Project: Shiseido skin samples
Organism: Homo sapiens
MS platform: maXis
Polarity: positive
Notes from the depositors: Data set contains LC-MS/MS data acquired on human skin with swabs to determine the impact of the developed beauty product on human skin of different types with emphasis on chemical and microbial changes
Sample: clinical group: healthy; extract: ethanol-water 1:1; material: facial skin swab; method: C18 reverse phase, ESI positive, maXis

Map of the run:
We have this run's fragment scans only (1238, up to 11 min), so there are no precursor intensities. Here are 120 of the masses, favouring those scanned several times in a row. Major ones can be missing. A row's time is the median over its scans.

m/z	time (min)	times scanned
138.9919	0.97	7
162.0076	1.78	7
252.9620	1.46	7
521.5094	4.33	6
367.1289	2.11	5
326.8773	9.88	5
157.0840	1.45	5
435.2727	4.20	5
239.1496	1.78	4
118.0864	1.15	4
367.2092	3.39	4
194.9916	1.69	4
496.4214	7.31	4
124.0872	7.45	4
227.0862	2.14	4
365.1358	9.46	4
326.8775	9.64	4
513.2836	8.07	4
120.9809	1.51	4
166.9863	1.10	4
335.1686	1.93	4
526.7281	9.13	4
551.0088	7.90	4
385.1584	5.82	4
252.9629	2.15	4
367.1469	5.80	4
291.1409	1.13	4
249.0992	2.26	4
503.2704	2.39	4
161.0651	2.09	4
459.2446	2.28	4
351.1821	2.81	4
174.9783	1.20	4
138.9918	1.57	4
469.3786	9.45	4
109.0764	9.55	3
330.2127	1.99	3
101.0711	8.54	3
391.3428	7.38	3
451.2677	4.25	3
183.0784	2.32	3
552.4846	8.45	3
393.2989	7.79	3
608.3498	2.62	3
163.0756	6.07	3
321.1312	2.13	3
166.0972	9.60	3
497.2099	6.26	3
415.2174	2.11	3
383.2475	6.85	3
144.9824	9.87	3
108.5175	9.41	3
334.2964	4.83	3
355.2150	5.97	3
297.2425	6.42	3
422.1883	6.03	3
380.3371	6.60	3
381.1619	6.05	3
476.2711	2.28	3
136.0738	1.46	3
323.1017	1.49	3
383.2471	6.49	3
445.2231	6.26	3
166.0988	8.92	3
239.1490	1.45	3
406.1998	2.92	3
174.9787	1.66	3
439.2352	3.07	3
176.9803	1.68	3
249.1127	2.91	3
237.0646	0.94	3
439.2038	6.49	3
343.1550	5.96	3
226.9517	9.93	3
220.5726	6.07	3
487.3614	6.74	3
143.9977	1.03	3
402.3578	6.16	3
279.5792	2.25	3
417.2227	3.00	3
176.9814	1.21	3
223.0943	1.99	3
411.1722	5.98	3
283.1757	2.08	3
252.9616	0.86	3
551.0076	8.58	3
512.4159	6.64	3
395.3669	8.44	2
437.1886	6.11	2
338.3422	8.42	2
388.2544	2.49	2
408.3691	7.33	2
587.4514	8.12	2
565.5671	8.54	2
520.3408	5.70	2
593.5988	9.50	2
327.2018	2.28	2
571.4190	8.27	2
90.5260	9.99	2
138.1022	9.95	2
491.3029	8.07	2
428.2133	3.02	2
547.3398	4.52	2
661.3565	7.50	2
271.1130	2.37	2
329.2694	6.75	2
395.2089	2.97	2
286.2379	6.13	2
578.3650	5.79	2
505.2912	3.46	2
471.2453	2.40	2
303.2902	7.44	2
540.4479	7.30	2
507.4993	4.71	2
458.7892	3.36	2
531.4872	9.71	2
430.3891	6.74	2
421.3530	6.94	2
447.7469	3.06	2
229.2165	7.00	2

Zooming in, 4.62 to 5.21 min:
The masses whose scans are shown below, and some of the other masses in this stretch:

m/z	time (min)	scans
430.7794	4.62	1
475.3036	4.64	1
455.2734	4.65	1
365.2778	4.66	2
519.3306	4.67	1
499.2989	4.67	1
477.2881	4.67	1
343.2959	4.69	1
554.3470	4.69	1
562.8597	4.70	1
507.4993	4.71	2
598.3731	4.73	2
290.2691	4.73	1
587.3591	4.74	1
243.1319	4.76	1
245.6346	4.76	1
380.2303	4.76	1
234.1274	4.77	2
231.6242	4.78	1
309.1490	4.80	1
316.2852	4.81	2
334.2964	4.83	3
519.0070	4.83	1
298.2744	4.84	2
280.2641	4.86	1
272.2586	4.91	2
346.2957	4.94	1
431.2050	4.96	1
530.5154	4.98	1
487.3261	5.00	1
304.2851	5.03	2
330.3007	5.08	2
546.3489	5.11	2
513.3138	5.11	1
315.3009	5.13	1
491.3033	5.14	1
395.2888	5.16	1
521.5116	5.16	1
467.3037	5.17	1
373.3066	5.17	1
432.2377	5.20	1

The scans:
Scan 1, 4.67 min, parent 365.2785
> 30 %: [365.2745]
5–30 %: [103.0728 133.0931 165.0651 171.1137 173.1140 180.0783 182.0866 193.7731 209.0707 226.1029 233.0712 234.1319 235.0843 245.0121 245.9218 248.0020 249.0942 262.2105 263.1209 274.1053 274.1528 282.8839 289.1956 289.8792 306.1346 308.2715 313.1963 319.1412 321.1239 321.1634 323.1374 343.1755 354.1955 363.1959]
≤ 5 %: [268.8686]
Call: Ion formula probably C19H38N2NaO3+. This scan alone may not settle the call. Some main peaks are unassigned, so the spectrum may be mixed.

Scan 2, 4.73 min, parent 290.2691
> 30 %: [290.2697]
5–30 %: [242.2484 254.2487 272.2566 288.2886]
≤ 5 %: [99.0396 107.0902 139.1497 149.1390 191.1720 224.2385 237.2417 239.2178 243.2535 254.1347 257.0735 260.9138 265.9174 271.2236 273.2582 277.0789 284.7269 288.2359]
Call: The ion is C16H36NO3+. This scan alone may not settle the call.

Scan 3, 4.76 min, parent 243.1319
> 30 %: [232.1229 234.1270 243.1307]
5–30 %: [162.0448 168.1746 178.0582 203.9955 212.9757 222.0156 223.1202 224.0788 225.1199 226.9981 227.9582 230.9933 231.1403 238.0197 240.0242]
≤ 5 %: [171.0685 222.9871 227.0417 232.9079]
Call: Precursor loses H2O to 225.1199.

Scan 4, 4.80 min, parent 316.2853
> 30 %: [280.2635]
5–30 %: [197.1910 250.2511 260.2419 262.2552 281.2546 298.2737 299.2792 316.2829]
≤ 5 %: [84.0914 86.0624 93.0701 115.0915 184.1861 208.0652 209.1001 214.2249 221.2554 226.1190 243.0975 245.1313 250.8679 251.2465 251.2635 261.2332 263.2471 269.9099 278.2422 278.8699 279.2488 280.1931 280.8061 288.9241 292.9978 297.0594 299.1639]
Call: Ion C18H38NO3+, likely [M+H]+ of C18H37NO3; structure open. Confidence 0.78.
Assigned peaks:
- 197.1910 = C13H25O+ (loss of C5H13NO2)
- 250.2511 = C17H32N+
- 262.2552 = C18H32N+ (loss of 3 H2O)
- 280.2635 = C18H34NO+ (loss of 2 H2O)
- 298.2737 = C18H36NO2+ (loss of H2O)
- 316.2829 = C18H38NO3+ precursor

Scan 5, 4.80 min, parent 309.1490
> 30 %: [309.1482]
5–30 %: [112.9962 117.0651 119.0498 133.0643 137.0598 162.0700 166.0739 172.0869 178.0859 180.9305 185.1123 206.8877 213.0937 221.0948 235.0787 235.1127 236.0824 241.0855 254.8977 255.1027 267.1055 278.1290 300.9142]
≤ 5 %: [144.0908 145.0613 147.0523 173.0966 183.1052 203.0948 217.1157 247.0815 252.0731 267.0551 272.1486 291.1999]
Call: Ion formula probably C20H21O3+. This scan alone may not settle the call.

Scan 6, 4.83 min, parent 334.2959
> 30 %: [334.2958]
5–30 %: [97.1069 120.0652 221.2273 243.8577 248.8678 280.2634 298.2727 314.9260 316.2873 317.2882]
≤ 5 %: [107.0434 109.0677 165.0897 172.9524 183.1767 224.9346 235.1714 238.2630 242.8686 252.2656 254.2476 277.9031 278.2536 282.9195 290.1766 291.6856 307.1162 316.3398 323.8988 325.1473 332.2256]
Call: Ion formula probably C18H40NO4+.

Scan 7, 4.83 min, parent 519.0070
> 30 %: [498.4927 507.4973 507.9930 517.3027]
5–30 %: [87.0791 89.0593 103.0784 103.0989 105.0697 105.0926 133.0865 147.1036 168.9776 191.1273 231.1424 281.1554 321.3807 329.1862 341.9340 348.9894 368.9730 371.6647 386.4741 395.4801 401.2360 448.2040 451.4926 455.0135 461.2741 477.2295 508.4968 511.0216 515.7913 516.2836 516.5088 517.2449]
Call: Small ions: 105.0926 C5H13O2+, 103.0989 C3H11N4+, 89.0593 C4H9O2+.

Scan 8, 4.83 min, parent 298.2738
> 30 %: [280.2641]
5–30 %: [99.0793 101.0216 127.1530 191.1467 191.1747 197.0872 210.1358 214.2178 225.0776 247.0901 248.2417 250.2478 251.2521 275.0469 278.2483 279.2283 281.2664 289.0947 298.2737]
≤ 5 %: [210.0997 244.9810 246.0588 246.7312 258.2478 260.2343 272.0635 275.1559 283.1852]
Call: Elutes with scan 4, and the two masses fit one molecule, C18H37NO3, as [M+H]+ there and [M+H-H2O]+ here. The ion is then C18H36NO2+.
Assigned peaks:
- 99.0793 = C6H11O+ (loss of C12H25NO)
- 214.2178 = C13H28NO+ (loss of C5H8O)
- 280.2641 = C18H34NO+ (loss of H2O)
- 298.2737 = C18H36NO2+ precursor

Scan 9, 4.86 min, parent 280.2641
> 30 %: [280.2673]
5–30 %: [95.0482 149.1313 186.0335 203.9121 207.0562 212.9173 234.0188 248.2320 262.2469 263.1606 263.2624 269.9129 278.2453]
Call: Ion formula probably C18H34NO+. This scan alone may not settle the call.

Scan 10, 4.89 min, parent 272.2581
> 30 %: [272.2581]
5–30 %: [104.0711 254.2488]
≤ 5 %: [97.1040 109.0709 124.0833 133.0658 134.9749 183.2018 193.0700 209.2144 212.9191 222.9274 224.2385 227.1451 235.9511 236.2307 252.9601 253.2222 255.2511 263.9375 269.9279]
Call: Ion formula probably C16H34NO2+. Confidence 0.88.
Assigned peaks:
- 104.0711 = C4H10NO2+ (loss of C12H24)
- 224.2385 = C15H30N+ (loss of CH4O2)
- 254.2488 = C16H32NO+ (loss of H2O)
- 272.2581 = C16H34NO2+ precursor
Chance of each structure for C16H33NO2 [M+H]+:
- 3-dehydrohexadecasphinganine, CCCCCCCCCCCCCC(=O)C(N)CO 17%
- not listed 83%

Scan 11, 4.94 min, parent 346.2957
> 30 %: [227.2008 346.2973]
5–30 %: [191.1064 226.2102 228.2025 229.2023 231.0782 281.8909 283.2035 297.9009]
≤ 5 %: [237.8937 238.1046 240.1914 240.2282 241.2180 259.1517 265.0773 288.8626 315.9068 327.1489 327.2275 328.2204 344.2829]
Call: The ion is C19H40NO4+. This scan alone may not settle the call. Confidence 0.92.
Assigned peaks:
- 227.2008 = C14H27O2+ (loss of C5H13NO2)
- 346.2973 = C19H40NO4+ precursor

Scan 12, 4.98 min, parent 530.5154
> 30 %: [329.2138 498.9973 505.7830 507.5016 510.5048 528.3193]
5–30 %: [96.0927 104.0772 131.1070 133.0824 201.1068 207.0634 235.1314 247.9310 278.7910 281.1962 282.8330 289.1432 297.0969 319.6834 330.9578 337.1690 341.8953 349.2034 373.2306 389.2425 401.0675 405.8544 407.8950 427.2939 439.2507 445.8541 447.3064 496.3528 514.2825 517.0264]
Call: Precursor loses HF to 510.5048.

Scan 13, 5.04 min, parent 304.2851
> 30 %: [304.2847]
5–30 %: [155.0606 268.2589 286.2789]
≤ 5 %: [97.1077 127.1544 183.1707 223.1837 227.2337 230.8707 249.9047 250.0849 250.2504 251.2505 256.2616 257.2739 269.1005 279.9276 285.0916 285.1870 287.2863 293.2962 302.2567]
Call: Ion formula probably C17H38NO3+. This scan alone may not settle the call.

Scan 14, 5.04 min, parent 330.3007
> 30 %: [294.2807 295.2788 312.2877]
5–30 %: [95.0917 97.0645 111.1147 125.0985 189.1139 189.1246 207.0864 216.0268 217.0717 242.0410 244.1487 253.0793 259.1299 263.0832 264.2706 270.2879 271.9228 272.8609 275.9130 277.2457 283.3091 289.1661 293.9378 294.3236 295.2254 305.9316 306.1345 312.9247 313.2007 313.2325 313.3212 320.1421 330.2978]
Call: The ion is C19H40NO3+. Confidence 0.92.
Assigned peaks:
- 97.0645 = C6H9O+
- 264.2706 = C18H34N+
- 294.2807 = C19H36NO+ (loss of 2 H2O)
- 312.2877 = C19H38NO2+ (loss of H2O)
- 330.2978 = C19H40NO3+ precursor
Chance of each structure for C19H39NO3 [M+H]+:
- Penaresidin A, CCC(C)C(O)CCCCCCCCCCC1NC(CO)C1O 12%
- Penaresidin B, CC(C)CC(O)CCCCCCCCCCC1NC(CO)C1O 4%
- not listed 84%

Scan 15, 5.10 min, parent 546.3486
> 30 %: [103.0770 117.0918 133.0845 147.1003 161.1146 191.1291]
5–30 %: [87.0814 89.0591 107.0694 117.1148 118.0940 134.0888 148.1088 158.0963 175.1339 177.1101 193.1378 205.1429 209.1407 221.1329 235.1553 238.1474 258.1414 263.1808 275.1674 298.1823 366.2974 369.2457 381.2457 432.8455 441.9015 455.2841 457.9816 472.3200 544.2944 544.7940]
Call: Precursor loses C3H9NO2 to 455.2841. Small ions: 117.1148 C4H13N4+, 107.0694 C4H11O3+, 103.0770 C5H11O2+, 89.0591 C4H9O2+.

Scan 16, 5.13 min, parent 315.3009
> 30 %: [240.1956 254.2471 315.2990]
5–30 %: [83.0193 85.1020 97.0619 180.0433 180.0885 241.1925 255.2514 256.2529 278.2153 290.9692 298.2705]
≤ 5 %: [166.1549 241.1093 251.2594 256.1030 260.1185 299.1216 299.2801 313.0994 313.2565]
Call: Ion formula probably C18H39N2O2+. This scan alone may not settle the call. Confidence 0.76.
Assigned peaks:
- 85.1020 = C6H13+
- 254.2471 = C16H32NO+ (loss of C2H7NO)
- 315.2990 = C18H39N2O2+ precursor

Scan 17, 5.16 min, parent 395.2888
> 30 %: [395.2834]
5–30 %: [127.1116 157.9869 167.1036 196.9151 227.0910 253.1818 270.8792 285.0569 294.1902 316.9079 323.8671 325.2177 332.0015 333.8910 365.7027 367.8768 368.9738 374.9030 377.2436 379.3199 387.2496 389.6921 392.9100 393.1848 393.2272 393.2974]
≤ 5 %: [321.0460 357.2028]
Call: The ion is C20H40N2NaO4+. Another ion of the same compound would help confirm this. Some main peaks are unassigned, so the spectrum may be mixed.

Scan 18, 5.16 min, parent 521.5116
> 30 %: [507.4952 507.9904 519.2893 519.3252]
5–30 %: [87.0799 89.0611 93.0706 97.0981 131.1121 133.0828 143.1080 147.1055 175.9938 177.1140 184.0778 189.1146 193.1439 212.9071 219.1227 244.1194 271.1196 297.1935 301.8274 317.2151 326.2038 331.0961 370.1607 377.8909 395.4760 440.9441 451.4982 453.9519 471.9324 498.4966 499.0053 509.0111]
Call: Small ions: 93.0706 C7H9+, 89.0611 C4H9O2+.

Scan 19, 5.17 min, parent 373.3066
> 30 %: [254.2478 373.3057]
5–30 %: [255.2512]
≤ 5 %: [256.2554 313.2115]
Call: Tentatively CCCCCCCCCCCCCC(=O)NCCN(CCO)CC(=O)O or a related isomer (C20H40N2O4, [M+H]+). Confidence 0.54. Class: Carboxylic acids and derivatives. This scan alone may not settle the call.
Assigned peaks:
- 254.2478 = C16H32NO+ (loss of C4H9NO3)
- 373.3057 = C20H41N2O4+ precursor

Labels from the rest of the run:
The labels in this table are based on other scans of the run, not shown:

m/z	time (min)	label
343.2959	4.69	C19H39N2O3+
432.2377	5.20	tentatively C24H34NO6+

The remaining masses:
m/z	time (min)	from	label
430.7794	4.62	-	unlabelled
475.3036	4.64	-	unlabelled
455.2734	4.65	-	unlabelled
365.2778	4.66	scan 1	tentatively C19H38N2NaO3+ (the spectrum may be mixed)
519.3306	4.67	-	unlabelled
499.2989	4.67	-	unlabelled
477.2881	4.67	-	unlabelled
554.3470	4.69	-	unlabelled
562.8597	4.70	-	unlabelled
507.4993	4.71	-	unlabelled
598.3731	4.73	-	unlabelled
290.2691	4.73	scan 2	probably C16H36NO3+
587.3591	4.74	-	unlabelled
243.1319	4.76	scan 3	unlabelled
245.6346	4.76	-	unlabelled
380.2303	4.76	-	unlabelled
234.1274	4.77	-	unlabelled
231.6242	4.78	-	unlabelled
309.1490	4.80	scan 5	tentatively C20H21O3+
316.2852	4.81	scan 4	probably C18H37NO3 [M+H]+
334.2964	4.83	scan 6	tentatively C18H40NO4+
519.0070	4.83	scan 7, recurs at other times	unlabelled (perhaps background, or a peak's tail)
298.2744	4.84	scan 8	C18H36NO2+
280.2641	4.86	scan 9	tentatively C18H34NO+
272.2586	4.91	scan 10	tentatively C16H34NO2+
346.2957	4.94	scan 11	probably C19H40NO4+
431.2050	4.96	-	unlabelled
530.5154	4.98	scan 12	unlabelled
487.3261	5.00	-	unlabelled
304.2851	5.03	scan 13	tentatively C17H38NO3+
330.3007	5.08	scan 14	C19H40NO3+
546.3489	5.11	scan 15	unlabelled
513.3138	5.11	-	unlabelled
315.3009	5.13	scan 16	tentatively C18H39N2O2+
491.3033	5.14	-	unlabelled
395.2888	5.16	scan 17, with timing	probably [M+Na]+ of the molecule that gives 373.3066 (tentatively CCCCCCCCCCCCCC(=O)NCCN(CCO)CC(=O)O or an isomer), usually a lab contaminant
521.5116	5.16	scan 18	unlabelled
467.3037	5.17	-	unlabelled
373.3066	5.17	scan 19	tentatively CCCCCCCCCCCCCC(=O)NCCN(CCO)CC(=O)O or an isomer, C20H40N2O4 [M+H]+, usually a lab contaminant

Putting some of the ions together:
- At 5.17 min, 2 masses probably come from one molecule, tentatively CCCCCCCCCCCCCC(=O)NCCN(CCO)CC(=O)O or an isomer (C20H40N2O4), usually a lab contaminant: 373.3066 [M+H]+ and 395.2888 [M+Na]+.